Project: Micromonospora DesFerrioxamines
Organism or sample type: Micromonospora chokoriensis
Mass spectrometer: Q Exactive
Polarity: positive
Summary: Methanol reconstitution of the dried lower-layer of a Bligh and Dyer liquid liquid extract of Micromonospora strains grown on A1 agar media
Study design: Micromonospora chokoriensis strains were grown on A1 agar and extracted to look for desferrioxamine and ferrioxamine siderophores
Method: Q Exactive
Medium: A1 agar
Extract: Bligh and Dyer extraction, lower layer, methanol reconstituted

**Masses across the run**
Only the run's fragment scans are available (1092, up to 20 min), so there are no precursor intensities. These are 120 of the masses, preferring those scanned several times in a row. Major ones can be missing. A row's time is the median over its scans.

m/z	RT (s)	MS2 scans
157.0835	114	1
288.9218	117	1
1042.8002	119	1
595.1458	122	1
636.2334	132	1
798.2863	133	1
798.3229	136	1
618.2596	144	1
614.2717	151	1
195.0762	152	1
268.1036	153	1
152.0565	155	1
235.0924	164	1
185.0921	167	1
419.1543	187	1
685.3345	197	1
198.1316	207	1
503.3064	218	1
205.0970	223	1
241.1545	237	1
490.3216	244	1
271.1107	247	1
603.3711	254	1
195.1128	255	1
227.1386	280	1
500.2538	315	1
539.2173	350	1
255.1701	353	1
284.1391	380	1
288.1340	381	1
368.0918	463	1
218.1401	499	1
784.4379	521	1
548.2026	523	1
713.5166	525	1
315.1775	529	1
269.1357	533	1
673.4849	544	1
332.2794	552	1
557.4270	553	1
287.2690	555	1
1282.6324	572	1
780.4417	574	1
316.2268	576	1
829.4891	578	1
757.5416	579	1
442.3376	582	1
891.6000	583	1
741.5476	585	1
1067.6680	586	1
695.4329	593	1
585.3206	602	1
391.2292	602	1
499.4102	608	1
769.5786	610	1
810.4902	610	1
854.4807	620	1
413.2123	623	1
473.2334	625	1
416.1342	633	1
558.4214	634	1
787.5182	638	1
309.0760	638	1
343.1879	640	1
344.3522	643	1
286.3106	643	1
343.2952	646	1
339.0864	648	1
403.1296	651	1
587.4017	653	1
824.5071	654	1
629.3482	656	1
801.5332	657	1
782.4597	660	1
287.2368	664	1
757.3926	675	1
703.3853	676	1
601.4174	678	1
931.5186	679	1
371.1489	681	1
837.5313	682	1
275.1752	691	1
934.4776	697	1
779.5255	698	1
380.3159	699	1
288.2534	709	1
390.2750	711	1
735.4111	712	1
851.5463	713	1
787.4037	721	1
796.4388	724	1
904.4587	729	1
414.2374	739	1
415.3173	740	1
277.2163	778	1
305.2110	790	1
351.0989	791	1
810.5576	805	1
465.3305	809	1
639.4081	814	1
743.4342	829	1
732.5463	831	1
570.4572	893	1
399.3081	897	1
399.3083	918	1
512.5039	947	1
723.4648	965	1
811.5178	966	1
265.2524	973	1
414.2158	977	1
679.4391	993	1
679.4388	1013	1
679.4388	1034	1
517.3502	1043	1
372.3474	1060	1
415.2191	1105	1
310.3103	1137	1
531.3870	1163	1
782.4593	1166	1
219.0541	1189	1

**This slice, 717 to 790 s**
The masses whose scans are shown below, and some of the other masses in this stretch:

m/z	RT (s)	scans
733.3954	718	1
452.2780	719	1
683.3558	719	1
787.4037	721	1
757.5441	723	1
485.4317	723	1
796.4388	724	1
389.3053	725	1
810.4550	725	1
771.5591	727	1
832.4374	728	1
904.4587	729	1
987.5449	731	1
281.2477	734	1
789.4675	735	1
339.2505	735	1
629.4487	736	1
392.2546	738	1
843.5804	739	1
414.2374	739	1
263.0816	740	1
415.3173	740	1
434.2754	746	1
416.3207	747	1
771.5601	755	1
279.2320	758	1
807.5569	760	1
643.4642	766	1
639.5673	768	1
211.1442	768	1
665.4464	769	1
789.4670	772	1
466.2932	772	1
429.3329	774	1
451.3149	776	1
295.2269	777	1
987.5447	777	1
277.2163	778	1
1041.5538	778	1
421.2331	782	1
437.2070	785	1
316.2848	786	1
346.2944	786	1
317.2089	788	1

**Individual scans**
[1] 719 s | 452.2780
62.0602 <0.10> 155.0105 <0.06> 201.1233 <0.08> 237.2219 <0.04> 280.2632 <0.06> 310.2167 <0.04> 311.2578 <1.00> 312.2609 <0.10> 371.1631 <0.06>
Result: Lipid: LPE 16:1 (C21H42NO7P, [M+H]+).
Assigned peaks: 62.0602 = C2H8NO+; 155.0105 = C3H8O5P+; 237.2219 = C16H29O+; 280.2632 = C18H34NO+ (C3H9O6P lost); 311.2578 = C19H35O3+ (C2H8NO4P lost)

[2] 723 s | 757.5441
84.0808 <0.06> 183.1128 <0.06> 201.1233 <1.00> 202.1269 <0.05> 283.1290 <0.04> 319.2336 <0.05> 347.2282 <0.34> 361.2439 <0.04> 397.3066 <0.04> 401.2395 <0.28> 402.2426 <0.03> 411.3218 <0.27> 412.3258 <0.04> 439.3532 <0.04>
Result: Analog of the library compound (CCCCCCCCCCCCCC(=O)N(O)CCCCCNC(=O)CCC(=O)N(O)CCCCCNC(=O)CCC(=O)N(O)CCCCCN); mass difference +27.9949, +CO. 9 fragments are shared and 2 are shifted. Likely C38H72N6O9, observed as [M+H]+. The scaffold is a hypothesis.
Assigned peaks: 183.1128 = C9H15N2O2+; 201.1233 = C9H17N2O3+; 347.2282 = C15H31N4O5+; 401.2395 = C18H33N4O6+

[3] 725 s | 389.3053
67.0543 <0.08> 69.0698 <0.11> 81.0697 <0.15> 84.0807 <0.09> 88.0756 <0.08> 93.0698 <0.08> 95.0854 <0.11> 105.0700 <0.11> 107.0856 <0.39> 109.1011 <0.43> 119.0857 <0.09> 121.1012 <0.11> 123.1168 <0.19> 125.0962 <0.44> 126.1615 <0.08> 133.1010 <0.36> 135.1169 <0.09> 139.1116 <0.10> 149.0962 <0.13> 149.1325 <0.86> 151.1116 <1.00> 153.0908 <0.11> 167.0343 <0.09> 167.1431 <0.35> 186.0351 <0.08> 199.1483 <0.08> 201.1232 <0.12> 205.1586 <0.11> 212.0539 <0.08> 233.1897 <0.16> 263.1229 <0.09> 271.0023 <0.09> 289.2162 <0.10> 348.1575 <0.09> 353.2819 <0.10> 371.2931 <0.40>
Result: Composition C25H41O3+; not identified further.
Assigned peaks: 67.0543 = C5H7+; 69.0698 = C5H9+; 81.0697 = C6H9+; 93.0698 = C7H9+; 95.0854 = C7H11+; 105.0700 = C8H9+; 107.0856 = C8H11+; 109.1011 = C8H13+; 119.0857 = C9H11+; 121.1012 = C9H13+; 123.1168 = C9H15+; 125.0962 = C8H13O+; 133.1010 = C10H13+; 135.1169 = C10H15+; 139.1116 = C9H15O+; 149.0962 = C10H13O+; 149.1325 = C11H17+; 151.1116 = C10H15O+; 153.0908 = C9H13O2+; 167.1431 = C11H19O+; 199.1483 = C15H19+ (C10H22O3 lost); 205.1586 = C14H21O+ (C11H20O2 lost); 233.1897 = C16H25O+ (C9H16O2 lost); 289.2162 = C19H29O2+ (C6H12O lost); 371.2931 = C25H39O2+ (H2O lost)

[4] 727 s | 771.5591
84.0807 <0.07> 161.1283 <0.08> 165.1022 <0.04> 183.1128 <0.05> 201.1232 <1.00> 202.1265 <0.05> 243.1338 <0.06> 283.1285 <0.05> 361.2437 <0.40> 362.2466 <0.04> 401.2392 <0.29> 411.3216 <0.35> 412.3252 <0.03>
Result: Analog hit: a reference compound | CCCCCCCCCCCCCC(=O)N(O)CCCCCNC(=O)CCC(=O)N(O)CCCCCNC(=O)CCC(=O)N(O)CCCCCN | [M+H]+ | delta +42.0106 | +C2H2O. 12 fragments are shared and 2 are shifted. Formula C39H74N6O9, [M+H]+. The formula is firmer than the structure.
Assigned peaks: 165.1022 = C9H13N2O+; 183.1128 = C9H15N2O2+; 201.1232 = C9H17N2O3+; 243.1338 = C11H19N2O4+; 283.1285 = C13H19N2O5+; 401.2392 = C18H33N4O6+

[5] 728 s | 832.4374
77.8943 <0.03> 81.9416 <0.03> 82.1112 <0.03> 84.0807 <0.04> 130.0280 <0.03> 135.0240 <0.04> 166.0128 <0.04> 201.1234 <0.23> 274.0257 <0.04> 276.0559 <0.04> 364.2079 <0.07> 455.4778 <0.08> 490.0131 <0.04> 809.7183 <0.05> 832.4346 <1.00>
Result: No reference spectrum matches. No confident formula. Fragments with one fitting formula: 166.0128 C7H4NO4+, 84.0807 C5H10N+.

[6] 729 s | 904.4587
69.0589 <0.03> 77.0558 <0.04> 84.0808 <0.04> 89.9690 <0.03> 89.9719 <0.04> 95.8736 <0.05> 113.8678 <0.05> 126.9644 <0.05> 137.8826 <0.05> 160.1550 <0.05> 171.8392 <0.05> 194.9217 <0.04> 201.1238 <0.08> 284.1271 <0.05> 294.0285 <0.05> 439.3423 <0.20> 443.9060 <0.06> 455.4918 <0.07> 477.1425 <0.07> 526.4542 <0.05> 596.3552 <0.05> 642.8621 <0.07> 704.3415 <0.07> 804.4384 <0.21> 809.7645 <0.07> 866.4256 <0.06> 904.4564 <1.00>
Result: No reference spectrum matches. No confident formula. Fragments with one fitting formula: 160.1550 C6H18N5+, 84.0808 C5H10N+.

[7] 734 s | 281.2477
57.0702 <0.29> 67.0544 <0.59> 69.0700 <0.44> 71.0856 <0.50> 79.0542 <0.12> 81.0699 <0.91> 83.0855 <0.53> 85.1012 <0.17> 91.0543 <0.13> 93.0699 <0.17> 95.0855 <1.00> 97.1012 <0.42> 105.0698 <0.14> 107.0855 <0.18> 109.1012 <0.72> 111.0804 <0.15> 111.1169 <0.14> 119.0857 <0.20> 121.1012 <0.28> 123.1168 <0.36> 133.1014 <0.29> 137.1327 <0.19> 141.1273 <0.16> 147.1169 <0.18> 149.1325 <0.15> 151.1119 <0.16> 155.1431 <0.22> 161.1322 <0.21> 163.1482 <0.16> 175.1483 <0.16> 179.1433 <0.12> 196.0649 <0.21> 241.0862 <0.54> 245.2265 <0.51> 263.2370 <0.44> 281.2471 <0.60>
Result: Composition C18H33O2+; not identified further.
Assigned peaks: 57.0702 = C4H9+; 67.0544 = C5H7+; 69.0700 = C5H9+; 71.0856 = C5H11+; 79.0542 = C6H7+; 81.0699 = C6H9+; 83.0855 = C6H11+ (C12H22O2 lost); 85.1012 = C6H13+ (C12H20O2 lost); 91.0543 = C7H7+; 93.0699 = C7H9+ (C11H24O2 lost); 95.0855 = C7H11+ (C11H22O2 lost); 97.1012 = C7H13+ (C11H20O2 lost); 105.0698 = C8H9+; 107.0855 = C8H11+ (C10H22O2 lost); 109.1012 = C8H13+ (C10H20O2 lost); 111.0804 = C7H11O+ (C11H22O lost); 111.1169 = C8H15+ (C10H18O2 lost); 119.0857 = C9H11+; 121.1012 = C9H13+ (C9H20O2 lost); 123.1168 = C9H15+ (C9H18O2 lost); 133.1014 = C10H13+; 137.1327 = C10H17+ (C8H16O2 lost); 141.1273 = C9H17O+ (C9H16O lost); 147.1169 = C11H15+; 149.1325 = C11H17+ (C7H16O2 lost); 151.1119 = C10H15O+ (C8H18O lost); 155.1431 = C10H19O+ (C8H14O lost); 163.1482 = C12H19+ (C6H14O2 lost); 179.1433 = C12H19O+ (C6H14O lost); 245.2265 = C18H29+ (2 H2O lost); 263.2370 = C18H31O+ (H2O lost); 281.2471 = C18H33O2+ (precursor)

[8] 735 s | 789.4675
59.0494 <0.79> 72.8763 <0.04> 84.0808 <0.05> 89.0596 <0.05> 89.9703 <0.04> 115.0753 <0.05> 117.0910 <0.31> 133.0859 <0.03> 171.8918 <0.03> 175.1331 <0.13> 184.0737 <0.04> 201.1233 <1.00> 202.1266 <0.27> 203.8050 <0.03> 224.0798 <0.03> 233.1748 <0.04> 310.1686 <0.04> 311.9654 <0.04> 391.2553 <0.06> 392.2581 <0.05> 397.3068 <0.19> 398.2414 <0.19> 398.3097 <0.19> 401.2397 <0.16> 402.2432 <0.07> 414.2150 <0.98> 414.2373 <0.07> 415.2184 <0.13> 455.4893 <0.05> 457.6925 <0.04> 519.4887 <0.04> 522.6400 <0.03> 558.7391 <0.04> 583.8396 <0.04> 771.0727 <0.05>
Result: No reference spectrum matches. No confident formula. Fragments with one fitting formula: 117.0910 C6H13O2+, 115.0753 C6H11O2+, 89.0596 C4H9O2+, 59.0494 C3H7O+.

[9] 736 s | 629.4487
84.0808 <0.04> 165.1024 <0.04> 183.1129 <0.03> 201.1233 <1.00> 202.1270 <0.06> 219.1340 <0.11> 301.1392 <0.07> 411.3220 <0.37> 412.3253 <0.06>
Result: Likely formula C32H60N4O8 ([M+H]+, ion C32H61N4O8+). Class: Fatty Acyls.
Chance of each structure for C32H60N4O8 [M+H]+: 0.14 CC(C)CCCCCCCCCCC(=O)N(O)CCCCCNC(=O)CCC(=O)N(O)CCCCCNC(=O)CCC(=O)O; 0.05 CCCCCCCCCCCCCC(=O)N(O)CCCCCNC(=O)CCC(=O)N(O)CCCCCNC(=O)CCC(=O)O (in silico); 0.81 none of these
Assigned peaks: 84.0808 = C5H10N+; 165.1024 = C9H13N2O+; 201.1233 = C9H17N2O3+; 219.1340 = C9H19N2O4+; 301.1392 = C13H21N2O6+; 411.3220 = C23H43N2O4+

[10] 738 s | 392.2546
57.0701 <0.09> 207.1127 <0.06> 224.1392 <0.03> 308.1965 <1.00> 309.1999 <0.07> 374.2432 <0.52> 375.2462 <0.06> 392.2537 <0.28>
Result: Likely formula C21H33N3O4 ([M+H]+, ion C21H34N3O4+).
Chance of each structure for C21H33N3O4 [M+H]+: 0.19 CC(C)(C)C(=O)Nc1cc(NC(=O)C(C)(C)C)c(O)c(NC(=O)C(C)(C)C)c1 (in silico); 0.81 none of these
Assigned peaks: 57.0701 = C4H9+; 207.1127 = C11H15N2O2+ (C10H19NO2 lost); 308.1965 = C16H26N3O3+ (C5H8O lost); 374.2432 = C21H32N3O3+ (H2O lost); 392.2537 = C21H34N3O4+ (precursor)

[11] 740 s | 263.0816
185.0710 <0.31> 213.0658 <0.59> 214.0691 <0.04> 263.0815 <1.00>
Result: Likely formula C16H10N2O2 ([M+H]+, ion C16H11N2O2+).
Chance of each structure for C16H10N2O2 [M+H]+: 0.51 furan-2-yl(9H-pyrido[3,4-b]indol-1-yl)methanone, O=C(c1ccco1)c1nccc2c1[nH]c1ccccc12; 0.05 furan-2-yl(pyrrolo[1,2-a]quinoxalin-4-yl)methanone, O=C(c1ccco1)c1nc2ccccc2n2cccc12; 0.44 none of these
Assigned peaks: 213.0658 = C12H9N2O2+ (C4H2 lost); 263.0815 = C16H11N2O2+ (precursor)

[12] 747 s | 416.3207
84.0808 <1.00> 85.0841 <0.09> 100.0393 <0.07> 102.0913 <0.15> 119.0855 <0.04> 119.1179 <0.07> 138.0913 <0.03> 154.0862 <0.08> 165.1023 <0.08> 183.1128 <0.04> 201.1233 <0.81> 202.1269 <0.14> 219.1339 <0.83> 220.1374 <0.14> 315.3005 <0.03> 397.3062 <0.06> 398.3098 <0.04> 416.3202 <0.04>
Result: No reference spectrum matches. No confident formula. Fragments with one fitting formula: 165.1023 C9H13N2O+, 154.0862 C8H12NO2+, 119.1179 C5H15N2O+, 102.0913 C5H12NO+, 100.0393 C4H6NO2+, 84.0808 C5H10N+.

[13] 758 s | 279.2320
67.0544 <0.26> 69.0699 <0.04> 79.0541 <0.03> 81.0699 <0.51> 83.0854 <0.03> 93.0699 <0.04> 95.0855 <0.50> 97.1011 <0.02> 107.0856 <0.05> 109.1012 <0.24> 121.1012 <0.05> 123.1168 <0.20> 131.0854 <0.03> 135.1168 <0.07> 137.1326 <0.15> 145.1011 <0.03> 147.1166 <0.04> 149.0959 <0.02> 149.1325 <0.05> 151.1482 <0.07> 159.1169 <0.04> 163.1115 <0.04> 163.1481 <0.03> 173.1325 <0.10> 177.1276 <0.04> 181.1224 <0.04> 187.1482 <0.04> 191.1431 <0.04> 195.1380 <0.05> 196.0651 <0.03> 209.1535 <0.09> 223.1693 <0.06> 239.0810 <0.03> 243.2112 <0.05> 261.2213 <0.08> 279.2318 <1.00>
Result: Composition C18H31O2+; not identified further.
Assigned peaks: 67.0544 = C5H7+; 69.0699 = C5H9+; 79.0541 = C6H7+; 81.0699 = C6H9+ (C12H22O2 lost); 83.0854 = C6H11+ (C12H20O2 lost); 93.0699 = C7H9+ (C11H22O2 lost); 95.0855 = C7H11+ (C11H20O2 lost); 97.1011 = C7H13+ (C11H18O2 lost); 107.0856 = C8H11+ (C10H20O2 lost); 109.1012 = C8H13+ (C10H18O2 lost); 121.1012 = C9H13+ (C9H18O2 lost); 123.1168 = C9H15+ (C9H16O2 lost); 131.0854 = C10H11+; 135.1168 = C10H15+ (C8H16O2 lost); 137.1326 = C10H17+ (C8H14O2 lost); 145.1011 = C11H13+; 147.1166 = C11H15+ (C7H16O2 lost); 149.0959 = C10H13O+ (C8H18O lost); 149.1325 = C11H17+ (C7H14O2 lost); 151.1482 = C11H19+ (C7H12O2 lost); 163.1115 = C11H15O+ (C7H16O lost); 163.1481 = C12H19+ (C6H12O2 lost); 177.1276 = C12H17O+ (C6H14O lost); 181.1224 = C11H17O2+ (C7H14 lost); 191.1431 = C13H19O+ (C5H12O lost); 195.1380 = C12H19O2+ (C6H12 lost); 209.1535 = C13H21O2+ (C5H10 lost); 223.1693 = C14H23O2+ (C4H8 lost); 243.2112 = C18H27+ (2 H2O lost); 261.2213 = C18H29O+ (H2O lost); 279.2318 = C18H31O2+ (precursor)

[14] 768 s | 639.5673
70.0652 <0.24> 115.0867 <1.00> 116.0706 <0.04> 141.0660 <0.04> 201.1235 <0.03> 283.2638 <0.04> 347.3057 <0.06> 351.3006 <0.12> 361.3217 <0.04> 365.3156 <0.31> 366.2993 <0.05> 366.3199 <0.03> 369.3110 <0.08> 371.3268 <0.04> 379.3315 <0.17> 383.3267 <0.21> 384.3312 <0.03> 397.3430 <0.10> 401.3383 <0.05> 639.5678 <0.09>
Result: [M+H]+ of C38H74N2O5; a weak lead is CCCCCCCCCCCCCC(=O)OC(CCCCCCCCCC)CCCCCCCC(=O)NC(CCCN)C(=O)O or something close to it.
Assigned peaks: 70.0652 = C4H8N+; 115.0867 = C5H11N2O+; 116.0706 = C5H10NO2+; 347.3057 = C22H39N2O+; 351.3006 = C21H39N2O2+; 365.3156 = C22H41N2O2+; 366.2993 = C22H40NO3+; 369.3110 = C21H41N2O3+; 379.3315 = C23H43N2O2+; 383.3267 = C22H43N2O3+; 397.3430 = C23H45N2O3+; 401.3383 = C22H45N2O4+; 639.5678 = C38H75N2O5+ (precursor)

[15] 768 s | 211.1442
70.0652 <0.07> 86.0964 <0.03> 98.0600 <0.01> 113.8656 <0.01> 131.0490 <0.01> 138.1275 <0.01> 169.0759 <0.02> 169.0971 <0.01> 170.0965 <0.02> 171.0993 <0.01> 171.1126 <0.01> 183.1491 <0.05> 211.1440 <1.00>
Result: [M+H]+ of C11H18N2O2; a weak lead is Cyclo(proline-leucine), CC(C)CC1NC(=O)C2CCCN2C1=O or something close to it.
Chance of each structure for C11H18N2O2 [M+H]+: 0.42 Cyclo(proline-leucine), CC(C)CC1NC(=O)C2CCCN2C1=O; 0.58 none of these
Assigned peaks: 70.0652 = C4H8N+ (C7H11NO2 lost); 86.0964 = C5H12N+ (C6H7NO2 lost); 98.0600 = C5H8NO+ (C6H11NO lost); 138.1275 = C9H16N+ (C2H3NO2 lost); 169.0971 = C8H13N2O2+ (C3H6 lost); 171.1126 = C8H15N2O2+ (C3H4 lost); 183.1491 = C10H19N2O+ (CO lost); 211.1440 = C11H19N2O2+ (precursor)

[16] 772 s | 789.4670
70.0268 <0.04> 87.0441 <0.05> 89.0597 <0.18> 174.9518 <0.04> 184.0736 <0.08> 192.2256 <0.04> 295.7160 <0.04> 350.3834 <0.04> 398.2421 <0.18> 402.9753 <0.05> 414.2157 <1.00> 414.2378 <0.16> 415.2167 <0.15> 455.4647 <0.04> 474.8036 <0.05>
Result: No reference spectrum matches. No confident formula. Fragments with one fitting formula: 89.0597 C4H9O2+, 87.0441 C4H7O2+.

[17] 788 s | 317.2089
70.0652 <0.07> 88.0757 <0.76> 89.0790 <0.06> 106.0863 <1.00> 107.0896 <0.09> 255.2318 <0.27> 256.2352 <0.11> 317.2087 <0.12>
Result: Composition C18H30NaO3+; not identified further. Another ion of the same compound would help confirm this. Much of the strong signal is not assigned to this ion.

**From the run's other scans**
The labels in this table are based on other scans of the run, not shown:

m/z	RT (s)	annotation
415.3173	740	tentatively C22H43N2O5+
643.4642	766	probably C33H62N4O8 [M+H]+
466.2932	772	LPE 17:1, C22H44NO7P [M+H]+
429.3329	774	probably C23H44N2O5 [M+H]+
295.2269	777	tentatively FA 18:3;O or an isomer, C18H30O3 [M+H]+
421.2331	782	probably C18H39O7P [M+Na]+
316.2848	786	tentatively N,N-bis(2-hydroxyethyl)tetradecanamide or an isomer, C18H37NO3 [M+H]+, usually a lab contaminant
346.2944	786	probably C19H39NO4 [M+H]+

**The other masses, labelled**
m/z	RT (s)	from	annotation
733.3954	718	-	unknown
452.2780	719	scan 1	LPE 16:1, C21H42NO7P [M+H]+
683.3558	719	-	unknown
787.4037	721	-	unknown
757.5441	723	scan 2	probably C38H72N6O9 [M+H]+
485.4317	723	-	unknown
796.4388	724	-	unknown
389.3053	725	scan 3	C25H41O3+
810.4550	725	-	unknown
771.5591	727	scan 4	probably C39H74N6O9 [M+H]+
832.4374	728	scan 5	unknown
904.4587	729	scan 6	unknown
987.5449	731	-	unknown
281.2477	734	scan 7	C18H33O2+
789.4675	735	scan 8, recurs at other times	unknown (perhaps background, or a peak's tail)
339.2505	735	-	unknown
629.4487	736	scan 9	probably C32H60N4O8 [M+H]+
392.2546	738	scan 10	probably C21H33N3O4 [M+H]+
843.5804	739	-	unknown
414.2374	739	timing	probably [M+Na]+ of the molecule that gives 392.2546 (C21H33N3O4)
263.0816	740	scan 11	probably C16H10N2O2 [M+H]+
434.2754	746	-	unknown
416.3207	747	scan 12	unknown
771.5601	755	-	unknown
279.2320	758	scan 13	C18H31O2+
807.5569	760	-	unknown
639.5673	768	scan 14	tentatively CCCCCCCCCCCCCC(=O)OC(CCCCCCCCCC)CCCCCCCC(=O)NC(CCCN)C(=O)O or an isomer, C38H74N2O5 [M+H]+
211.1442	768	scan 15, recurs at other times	tentatively Cyclo(proline-leucine) or an isomer, C11H18N2O2 [M+H]+ (perhaps background, or a peak's tail)
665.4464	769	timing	probably [M+Na]+ of the molecule that gives 643.4642 (C33H62N4O8)
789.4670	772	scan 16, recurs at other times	unknown (perhaps background, or a peak's tail)
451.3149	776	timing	probably [M+Na]+ of the molecule that gives 429.3329 (C23H44N2O5)
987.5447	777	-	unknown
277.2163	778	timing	probably [M+H-H2O]+ of the molecule that gives 295.2269 (tentatively FA 18:3;O or an isomer)
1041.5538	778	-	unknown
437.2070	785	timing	probably [M+K]+ of the molecule that gives 421.2331 (C18H39O7P)
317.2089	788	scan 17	probably C18H30NaO3+ (the spectrum may be mixed)

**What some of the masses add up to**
- At 738 s, 2 masses probably come from one molecule, C21H33N3O4: 392.2546 [M+H]+ and 414.2374 [M+Na]+.
- At 766 s, 2 masses probably come from one molecule, C33H62N4O8: 643.4642 [M+H]+ and 665.4464 [M+Na]+.
- At 774 s, 2 masses probably come from one molecule, C23H44N2O5: 429.3329 [M+H]+ and 451.3149 [M+Na]+.
- At 777 s, 2 masses probably come from one molecule, tentatively FA 18:3;O or an isomer (C18H30O3): 295.2269 [M+H]+ and 277.2163 [M+H-H2O]+.
- At 782 s, 2 masses probably come from one molecule, C18H39O7P: 421.2331 [M+Na]+ and 437.2070 [M+K]+.